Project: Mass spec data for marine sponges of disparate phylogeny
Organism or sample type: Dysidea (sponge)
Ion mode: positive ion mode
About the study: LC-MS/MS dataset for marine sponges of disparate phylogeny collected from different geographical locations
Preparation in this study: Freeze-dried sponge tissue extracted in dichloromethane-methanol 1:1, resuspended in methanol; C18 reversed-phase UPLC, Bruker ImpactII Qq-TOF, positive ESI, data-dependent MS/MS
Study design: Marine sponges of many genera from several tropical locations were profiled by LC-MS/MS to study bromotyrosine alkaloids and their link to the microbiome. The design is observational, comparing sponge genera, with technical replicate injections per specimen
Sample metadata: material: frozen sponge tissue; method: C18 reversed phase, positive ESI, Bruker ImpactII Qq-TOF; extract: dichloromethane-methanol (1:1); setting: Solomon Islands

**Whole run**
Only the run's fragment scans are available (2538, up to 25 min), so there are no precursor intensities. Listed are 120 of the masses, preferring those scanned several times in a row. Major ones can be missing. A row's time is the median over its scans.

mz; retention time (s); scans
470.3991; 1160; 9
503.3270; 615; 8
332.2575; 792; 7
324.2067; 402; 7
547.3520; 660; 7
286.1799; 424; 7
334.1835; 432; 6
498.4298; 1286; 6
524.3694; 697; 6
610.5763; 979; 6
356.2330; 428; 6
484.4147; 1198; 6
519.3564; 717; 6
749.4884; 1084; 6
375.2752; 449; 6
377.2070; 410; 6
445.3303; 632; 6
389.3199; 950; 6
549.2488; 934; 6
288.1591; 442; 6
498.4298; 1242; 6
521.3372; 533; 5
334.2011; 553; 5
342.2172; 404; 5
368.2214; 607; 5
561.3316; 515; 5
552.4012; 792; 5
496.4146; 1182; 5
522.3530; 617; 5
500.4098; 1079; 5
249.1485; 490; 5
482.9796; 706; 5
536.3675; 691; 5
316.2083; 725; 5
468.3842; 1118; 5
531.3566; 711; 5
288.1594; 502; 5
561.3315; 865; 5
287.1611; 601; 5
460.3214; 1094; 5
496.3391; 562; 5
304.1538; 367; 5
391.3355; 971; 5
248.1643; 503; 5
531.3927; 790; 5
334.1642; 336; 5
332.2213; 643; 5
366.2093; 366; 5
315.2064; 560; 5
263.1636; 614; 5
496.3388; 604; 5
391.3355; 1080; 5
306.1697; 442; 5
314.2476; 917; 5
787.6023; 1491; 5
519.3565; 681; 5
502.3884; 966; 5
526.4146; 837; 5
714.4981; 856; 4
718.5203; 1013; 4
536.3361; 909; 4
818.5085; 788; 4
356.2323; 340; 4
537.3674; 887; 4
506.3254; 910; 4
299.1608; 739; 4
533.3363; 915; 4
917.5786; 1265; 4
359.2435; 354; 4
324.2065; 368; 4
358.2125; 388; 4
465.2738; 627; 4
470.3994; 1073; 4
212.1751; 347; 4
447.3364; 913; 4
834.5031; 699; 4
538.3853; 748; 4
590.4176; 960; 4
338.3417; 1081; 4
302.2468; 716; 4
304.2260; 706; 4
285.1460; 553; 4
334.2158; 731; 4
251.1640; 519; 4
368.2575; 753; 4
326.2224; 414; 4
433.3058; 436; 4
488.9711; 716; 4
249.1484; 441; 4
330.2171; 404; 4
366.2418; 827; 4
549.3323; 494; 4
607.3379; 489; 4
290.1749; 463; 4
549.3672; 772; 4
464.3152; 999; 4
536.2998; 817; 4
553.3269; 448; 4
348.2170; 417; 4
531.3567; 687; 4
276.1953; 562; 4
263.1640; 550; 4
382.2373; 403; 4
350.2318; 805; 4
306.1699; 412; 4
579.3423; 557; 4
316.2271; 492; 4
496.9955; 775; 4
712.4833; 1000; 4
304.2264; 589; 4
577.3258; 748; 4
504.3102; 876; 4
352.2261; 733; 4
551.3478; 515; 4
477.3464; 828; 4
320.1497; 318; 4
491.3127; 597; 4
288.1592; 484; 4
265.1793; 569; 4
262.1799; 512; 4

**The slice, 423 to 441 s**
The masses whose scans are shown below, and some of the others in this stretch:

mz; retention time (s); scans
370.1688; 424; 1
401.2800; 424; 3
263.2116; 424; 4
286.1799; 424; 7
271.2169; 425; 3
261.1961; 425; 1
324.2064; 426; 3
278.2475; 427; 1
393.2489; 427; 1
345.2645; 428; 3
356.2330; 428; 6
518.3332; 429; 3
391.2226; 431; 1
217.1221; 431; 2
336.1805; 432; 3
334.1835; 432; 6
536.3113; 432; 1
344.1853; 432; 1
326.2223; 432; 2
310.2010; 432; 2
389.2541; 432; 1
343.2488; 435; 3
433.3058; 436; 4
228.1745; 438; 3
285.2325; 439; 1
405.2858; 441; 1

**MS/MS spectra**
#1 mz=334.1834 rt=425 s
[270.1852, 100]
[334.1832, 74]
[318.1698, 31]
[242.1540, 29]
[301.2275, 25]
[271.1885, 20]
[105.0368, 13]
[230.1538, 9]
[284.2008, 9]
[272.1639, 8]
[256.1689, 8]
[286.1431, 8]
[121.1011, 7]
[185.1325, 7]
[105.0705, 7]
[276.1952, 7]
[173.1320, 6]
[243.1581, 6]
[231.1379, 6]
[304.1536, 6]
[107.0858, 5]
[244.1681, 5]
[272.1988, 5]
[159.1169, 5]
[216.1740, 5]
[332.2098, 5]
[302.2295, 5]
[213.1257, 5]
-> Small ions: 173.1320 C13H17+, 159.1169 C12H15+, 107.0858 C8H11+.

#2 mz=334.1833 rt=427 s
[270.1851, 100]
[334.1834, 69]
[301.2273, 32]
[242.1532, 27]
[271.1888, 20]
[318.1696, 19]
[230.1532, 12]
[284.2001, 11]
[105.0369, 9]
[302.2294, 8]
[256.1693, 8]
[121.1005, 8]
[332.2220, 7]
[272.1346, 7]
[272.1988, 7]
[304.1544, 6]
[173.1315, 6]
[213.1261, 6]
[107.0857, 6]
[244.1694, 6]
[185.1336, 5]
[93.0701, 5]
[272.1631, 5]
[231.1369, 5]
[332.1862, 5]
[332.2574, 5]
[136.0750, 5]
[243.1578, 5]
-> Small ions: 173.1315 C13H17+, 107.0857 C8H11+, 93.0701 C7H9+.

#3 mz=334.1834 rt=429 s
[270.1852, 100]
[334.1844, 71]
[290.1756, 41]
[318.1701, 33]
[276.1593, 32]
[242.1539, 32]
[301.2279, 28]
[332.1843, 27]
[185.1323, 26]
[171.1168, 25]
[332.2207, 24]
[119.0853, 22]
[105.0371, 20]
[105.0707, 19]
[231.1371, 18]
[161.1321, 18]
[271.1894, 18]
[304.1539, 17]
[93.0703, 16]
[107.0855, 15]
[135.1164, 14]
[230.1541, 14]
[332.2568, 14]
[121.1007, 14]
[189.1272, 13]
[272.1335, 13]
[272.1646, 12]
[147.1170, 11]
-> Small ions: 171.1168 C13H15+, 161.1321 C12H17+, 147.1170 C11H15+, 119.0853 C9H11+, 107.0855 C8H11+, 93.0703 C7H9+.

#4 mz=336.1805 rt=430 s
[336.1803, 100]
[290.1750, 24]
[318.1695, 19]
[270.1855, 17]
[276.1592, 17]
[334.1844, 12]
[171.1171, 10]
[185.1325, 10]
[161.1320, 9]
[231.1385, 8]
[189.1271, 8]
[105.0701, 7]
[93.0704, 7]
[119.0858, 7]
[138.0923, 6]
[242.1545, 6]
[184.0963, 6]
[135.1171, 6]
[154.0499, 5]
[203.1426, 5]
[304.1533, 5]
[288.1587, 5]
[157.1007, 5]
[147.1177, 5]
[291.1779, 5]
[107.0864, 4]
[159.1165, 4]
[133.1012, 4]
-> C18H26NO5+; most likely C18H25NO5 as [M+H]+. No structure assigned. Estimated probability 0.80.
Assigned peaks: 93.0704 C7H9+; 105.0701 C8H9+; 119.0858 C9H11+; 133.1012 C10H13+; 154.0499 C7H8NO3+; 157.1007 C12H13+; 159.1165 C12H15+; 161.1320 C12H17+; 171.1171 C13H15+; 184.0963 C9H14NO3+; 185.1325 C14H17+; 189.1271 C13H17O+; 203.1426 C14H19O+; 231.1385 C15H19O2+; 242.1545 C16H20NO+; 276.1592 C16H22NO3+; 288.1587 C17H22NO3+; 290.1750 C17H24NO3+; 304.1533 C17H22NO4+; 318.1695 C18H24NO4+; 336.1803 C18H26NO5+ (precursor)

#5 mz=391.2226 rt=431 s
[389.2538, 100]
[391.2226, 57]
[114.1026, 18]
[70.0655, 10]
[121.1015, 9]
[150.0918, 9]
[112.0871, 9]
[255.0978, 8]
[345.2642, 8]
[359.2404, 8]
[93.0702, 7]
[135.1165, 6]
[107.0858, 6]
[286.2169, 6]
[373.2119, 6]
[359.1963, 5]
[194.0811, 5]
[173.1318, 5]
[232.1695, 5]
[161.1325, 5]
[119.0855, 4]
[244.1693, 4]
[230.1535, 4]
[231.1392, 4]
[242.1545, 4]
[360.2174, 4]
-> Small ions: 173.1318 C13H17+, 150.0918 C9H12NO+, 107.0858 C8H11+, 93.0702 C7H9+, 70.0655 C4H8N+.

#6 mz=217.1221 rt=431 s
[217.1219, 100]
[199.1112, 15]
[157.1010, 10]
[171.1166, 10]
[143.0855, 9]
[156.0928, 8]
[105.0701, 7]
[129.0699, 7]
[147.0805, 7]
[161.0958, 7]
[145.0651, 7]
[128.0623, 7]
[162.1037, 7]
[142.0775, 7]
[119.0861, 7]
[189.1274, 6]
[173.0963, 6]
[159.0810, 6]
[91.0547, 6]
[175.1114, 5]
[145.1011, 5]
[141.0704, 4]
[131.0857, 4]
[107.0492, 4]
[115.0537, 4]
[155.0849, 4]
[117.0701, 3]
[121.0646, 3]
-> Composition C14H17O2+; not identified further. Estimated probability 1.00.
Assigned peaks: 91.0547 C7H7+; 105.0701 C8H9+; 107.0492 C7H7O+; 115.0537 C9H7+; 117.0701 C9H9+; 119.0861 C9H11+; 121.0646 C8H9O+; 128.0623 C10H8+•; 129.0699 C10H9+; 131.0857 C10H11+; 141.0704 C11H9+; 142.0775 C11H10+•; 143.0855 C11H11+; 145.0651 C10H9O+; 145.1011 C11H13+; 147.0805 C10H11O+; 155.0849 C12H11+; 156.0928 C12H12+•; 157.1010 C12H13+; 159.0810 C11H11O+; 161.0958 C11H13O+; 162.1037 C11H14O+•; 171.1166 C13H15+; 173.0963 C12H13O+; 175.1114 C12H15O+; 189.1274 C13H17O+; 199.1112 C14H15O+; 217.1219 C14H17O2+ (precursor)

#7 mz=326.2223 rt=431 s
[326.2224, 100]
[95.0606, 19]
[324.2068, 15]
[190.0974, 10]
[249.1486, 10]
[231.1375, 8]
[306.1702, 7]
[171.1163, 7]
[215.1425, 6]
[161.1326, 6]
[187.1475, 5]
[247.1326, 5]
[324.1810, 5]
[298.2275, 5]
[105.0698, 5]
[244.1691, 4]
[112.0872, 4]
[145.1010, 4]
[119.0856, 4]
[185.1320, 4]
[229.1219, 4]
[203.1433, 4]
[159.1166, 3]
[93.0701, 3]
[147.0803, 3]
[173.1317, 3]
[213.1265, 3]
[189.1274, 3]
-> Tentative composition C20H28N3O+. This scan alone may not settle the call. Estimated probability 0.75.
Assigned peaks: 93.0701 C7H9+; 95.0606 C5H7N2+; 105.0698 C8H9+; 112.0872 C5H10N3+; 119.0856 C9H11+; 145.1010 C11H13+; 147.0803 C10H11O+; 159.1166 C12H15+; 161.1326 C12H17+; 171.1163 C13H15+; 173.1317 C13H17+; 185.1320 C14H17+; 187.1475 C14H19+; 189.1274 C13H17O+; 190.0974 C10H12N3O+; 203.1433 C14H19O+; 213.1265 C15H17O+; 215.1425 C15H19O+; 244.1691 C16H22NO+; 298.2275 C19H28N3+; 326.2224 C20H28N3O+ (precursor)

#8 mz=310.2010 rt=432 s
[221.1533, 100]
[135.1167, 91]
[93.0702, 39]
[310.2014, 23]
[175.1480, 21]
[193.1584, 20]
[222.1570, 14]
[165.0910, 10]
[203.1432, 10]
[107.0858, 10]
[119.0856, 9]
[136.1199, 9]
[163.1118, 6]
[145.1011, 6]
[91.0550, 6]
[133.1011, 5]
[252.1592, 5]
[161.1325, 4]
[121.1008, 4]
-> Composition C17H28NO4+; not identified further. Estimated probability 1.00.
Assigned peaks: 91.0550 C7H7+; 93.0702 C7H9+; 107.0858 C8H11+; 119.0856 C9H11+; 133.1011 C10H13+; 145.1011 C11H13+; 161.1325 C12H17+; 163.1118 C11H15O+; 165.0910 C10H13O2+; 175.1480 C13H19+; 193.1584 C13H21O+; 203.1432 C14H19O+; 221.1533 C14H21O2+; 252.1592 C14H22NO3+; 310.2014 C17H28NO4+ (precursor)

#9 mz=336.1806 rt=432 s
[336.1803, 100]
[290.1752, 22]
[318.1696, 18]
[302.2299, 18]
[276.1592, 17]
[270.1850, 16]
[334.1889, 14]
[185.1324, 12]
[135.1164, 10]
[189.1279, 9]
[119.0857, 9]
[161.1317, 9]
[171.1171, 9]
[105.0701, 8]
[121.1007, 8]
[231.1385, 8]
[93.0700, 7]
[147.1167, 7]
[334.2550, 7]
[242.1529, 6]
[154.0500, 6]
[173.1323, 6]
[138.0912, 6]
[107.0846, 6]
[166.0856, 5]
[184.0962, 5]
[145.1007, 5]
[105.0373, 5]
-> C18H26NO5+; most likely C18H25NO5 as [M+H]+. No structure assigned. Estimated probability 0.79.
Assigned peaks: 93.0700 C7H9+; 105.0701 C8H9+; 107.0846 C8H11+; 119.0857 C9H11+; 138.0912 C8H12NO+; 145.1007 C11H13+; 147.1167 C11H15+; 154.0500 C7H8NO3+; 161.1317 C12H17+; 166.0856 C9H12NO2+; 171.1171 C13H15+; 173.1323 C13H17+; 184.0962 C9H14NO3+; 185.1324 C14H17+; 189.1279 C13H17O+; 231.1385 C15H19O2+; 242.1529 C16H20NO+; 276.1592 C16H22NO3+; 290.1752 C17H24NO3+; 318.1696 C18H24NO4+; 336.1803 C18H26NO5+ (precursor)

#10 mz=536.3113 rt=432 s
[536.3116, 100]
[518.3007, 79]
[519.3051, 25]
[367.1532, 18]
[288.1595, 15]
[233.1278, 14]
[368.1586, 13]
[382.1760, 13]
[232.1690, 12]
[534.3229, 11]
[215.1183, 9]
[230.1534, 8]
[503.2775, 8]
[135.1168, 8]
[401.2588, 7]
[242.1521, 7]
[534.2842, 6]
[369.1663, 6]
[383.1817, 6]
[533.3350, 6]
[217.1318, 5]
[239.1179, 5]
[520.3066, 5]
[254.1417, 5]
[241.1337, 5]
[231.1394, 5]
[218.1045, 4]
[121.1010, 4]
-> Tentative composition C31H42N3O5+. Estimated probability 0.68.
Assigned peaks: 215.1183 C13H15N2O+; 230.1534 C15H20NO+; 232.1690 C15H22NO+; 233.1278 C13H17N2O2+; 239.1179 C15H15N2O+; 241.1337 C15H17N2O+; 288.1595 C17H22NO3+; 367.1532 C22H23O5+; 368.1586 C20H22N3O4+; 382.1760 C21H24N3O4+; 401.2588 C27H33N2O+; 503.2775 C30H37N3O4+•; 518.3007 C31H40N3O4+; 536.3116 C31H42N3O5+ (precursor)

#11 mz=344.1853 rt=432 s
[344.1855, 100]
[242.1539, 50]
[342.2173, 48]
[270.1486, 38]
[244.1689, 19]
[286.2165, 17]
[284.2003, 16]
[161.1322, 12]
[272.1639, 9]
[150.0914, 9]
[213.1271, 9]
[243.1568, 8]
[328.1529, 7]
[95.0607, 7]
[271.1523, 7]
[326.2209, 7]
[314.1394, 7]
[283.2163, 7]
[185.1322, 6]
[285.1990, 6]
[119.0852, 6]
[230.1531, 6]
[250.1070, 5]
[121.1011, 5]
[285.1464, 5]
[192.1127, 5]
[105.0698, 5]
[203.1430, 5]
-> Tentative composition C20H26NO4+. Estimated probability 0.84.
Assigned peaks: 105.0698 C8H9+; 119.0852 C9H11+; 150.0914 C9H12NO+; 161.1322 C12H17+; 185.1322 C14H17+; 203.1430 C14H19O+; 213.1271 C15H17O+; 230.1531 C15H20NO+; 242.1539 C16H20NO+; 244.1689 C16H22NO+; 250.1070 C13H16NO4+; 270.1486 C17H20NO2+; 272.1639 C17H22NO2+; 314.1394 C18H20NO4+; 328.1529 C19H22NO4+; 344.1855 C20H26NO4+ (precursor)

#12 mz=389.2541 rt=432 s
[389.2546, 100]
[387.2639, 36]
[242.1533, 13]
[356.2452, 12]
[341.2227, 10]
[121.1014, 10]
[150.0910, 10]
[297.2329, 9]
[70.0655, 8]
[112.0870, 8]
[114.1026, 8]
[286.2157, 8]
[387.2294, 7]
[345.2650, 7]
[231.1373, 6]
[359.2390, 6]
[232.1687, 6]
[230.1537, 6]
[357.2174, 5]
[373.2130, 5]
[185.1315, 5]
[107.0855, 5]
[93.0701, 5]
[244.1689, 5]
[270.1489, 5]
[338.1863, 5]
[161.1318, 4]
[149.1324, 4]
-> Precursor loses CO2 to 345.2650. Small ions: 161.1318 C12H17+, 150.0910 C9H12NO+, 149.1324 C11H17+, 107.0855 C8H11+, 93.0701 C7H9+, 70.0655 C4H8N+.

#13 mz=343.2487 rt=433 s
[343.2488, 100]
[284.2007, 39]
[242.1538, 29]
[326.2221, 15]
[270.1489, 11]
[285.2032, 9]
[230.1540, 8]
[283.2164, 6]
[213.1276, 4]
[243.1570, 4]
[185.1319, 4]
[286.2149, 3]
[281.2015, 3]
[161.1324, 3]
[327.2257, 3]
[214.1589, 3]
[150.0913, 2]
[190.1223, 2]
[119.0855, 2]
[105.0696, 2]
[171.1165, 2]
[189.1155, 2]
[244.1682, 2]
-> Composition C20H31N4O+; not identified further. Estimated probability 0.93.
Assigned peaks: 105.0696 C8H9+; 119.0855 C9H11+; 150.0913 C9H12NO+; 161.1324 C12H17+; 171.1165 C13H15+; 185.1319 C14H17+; 190.1223 C12H16NO+; 213.1276 C15H17O+; 214.1589 C15H20N+; 230.1540 C15H20NO+; 242.1538 C16H20NO+; 244.1682 C16H22NO+; 281.2015 C19H25N2+; 283.2164 C19H27N2+; 284.2007 C19H26NO+; 326.2221 C20H28N3O+; 343.2488 C20H31N4O+ (precursor)

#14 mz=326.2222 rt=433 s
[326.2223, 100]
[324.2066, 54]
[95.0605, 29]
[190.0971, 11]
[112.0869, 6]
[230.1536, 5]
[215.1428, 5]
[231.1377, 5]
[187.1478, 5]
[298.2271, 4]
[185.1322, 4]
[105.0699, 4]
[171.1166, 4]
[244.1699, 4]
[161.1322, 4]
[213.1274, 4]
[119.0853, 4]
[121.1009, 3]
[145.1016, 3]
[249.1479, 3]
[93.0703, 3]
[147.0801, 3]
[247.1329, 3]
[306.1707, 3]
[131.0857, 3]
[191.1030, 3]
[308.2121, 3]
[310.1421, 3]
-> Composition C20H28N3O+; not identified further. This ion alone may not settle the call.

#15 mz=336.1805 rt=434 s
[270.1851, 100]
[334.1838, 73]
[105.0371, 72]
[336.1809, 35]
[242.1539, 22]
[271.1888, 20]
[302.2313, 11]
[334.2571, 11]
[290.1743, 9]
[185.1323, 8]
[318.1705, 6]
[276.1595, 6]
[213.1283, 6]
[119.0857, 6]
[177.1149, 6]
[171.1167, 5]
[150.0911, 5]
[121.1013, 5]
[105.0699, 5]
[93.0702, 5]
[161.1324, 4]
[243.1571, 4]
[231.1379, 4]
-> Composition C18H26NO5+; not identified further. This scan alone may not settle the call. Much of the strong signal is not assigned to this ion.

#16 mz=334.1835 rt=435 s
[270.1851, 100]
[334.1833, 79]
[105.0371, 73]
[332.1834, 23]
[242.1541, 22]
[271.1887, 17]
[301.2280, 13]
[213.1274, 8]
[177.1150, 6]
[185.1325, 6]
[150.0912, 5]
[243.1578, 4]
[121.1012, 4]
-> Small ions: 150.0912 C9H12NO+. Tentative formulas, best first: C19H28NO2S+, score 0.18.

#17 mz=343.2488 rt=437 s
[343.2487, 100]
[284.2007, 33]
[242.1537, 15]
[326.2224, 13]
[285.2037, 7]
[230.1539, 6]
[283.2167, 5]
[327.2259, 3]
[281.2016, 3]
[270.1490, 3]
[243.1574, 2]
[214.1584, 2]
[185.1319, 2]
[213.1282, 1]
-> C20H31N4O+; most likely C20H30N4O as [M+H]+. No structure assigned. Estimated probability 0.90.
Assigned peaks: 185.1319 C14H17+; 214.1584 C15H20N+; 230.1539 C15H20NO+; 242.1537 C16H20NO+; 281.2016 C19H25N2+; 283.2167 C19H27N2+; 284.2007 C19H26NO+; 326.2224 C20H28N3O+; 343.2487 C20H31N4O+ (precursor)

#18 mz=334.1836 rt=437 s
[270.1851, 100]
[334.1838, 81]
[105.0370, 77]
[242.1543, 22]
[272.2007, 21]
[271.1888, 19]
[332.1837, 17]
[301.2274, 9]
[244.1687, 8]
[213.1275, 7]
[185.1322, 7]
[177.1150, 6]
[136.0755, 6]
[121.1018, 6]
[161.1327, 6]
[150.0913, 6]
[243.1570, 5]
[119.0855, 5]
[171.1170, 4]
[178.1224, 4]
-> Small ions: 161.1327 C12H17+, 150.0913 C9H12NO+, 136.0755 C8H10NO+. Tentative formulas, best first: C19H28NO2S+, score 0.13.

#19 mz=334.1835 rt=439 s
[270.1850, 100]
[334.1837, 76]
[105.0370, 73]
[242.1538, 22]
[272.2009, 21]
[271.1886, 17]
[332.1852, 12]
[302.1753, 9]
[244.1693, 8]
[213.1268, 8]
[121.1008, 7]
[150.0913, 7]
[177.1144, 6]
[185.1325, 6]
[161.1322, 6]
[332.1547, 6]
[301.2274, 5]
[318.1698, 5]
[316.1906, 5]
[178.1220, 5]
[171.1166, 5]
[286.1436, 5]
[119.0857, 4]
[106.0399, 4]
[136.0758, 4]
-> Tentative formulas, best first: C19H28NO2S+, score 0.55. Top candidate: [M+H]+ of C19H27NO2S. Under C19H28NO2S+: assigned product ions: 272.2009 C18H26NO+, 270.1850 C18H24NO+, 244.1693 C16H22NO+, 242.1538 C16H20NO+, 213.1268 C15H17O+, 185.1325 C14H17+, 178.1220 C11H16NO+, 171.1166 C13H15+, 161.1322 C12H17+, 150.0913 C9H12NO+, 136.0758 C8H10NO+, 119.0857 C9H11+, 105.0370 C4H9OS+.

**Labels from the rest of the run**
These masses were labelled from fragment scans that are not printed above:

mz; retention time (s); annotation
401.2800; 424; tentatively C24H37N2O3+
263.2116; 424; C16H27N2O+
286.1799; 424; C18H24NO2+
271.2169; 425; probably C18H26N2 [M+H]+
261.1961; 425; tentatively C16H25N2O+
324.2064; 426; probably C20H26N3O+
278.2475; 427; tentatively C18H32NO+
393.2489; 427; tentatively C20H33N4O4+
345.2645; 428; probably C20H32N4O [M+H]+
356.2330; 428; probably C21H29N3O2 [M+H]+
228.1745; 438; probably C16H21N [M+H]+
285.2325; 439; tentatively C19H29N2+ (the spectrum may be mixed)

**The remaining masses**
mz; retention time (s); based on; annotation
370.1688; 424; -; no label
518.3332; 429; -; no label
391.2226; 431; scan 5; no label
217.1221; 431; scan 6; C14H17O2+
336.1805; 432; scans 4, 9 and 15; probably C18H25NO5 [M+H]+
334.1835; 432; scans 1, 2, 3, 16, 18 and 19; no label
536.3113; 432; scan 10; tentatively C31H42N3O5+
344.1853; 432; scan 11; tentatively C20H26NO4+
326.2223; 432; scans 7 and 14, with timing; probably [M+H-NH3]+ of the molecule that gives 343.2488 (C20H30N4O)
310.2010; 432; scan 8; C17H28NO4+
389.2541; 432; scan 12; no label
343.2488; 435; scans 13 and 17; probably C20H30N4O [M+H]+
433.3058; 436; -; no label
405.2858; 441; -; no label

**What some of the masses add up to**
- At 435 s, 2 masses probably come from one molecule, C20H30N4O: 343.2488 [M+H]+ and 326.2223 [M+H-NH3]+.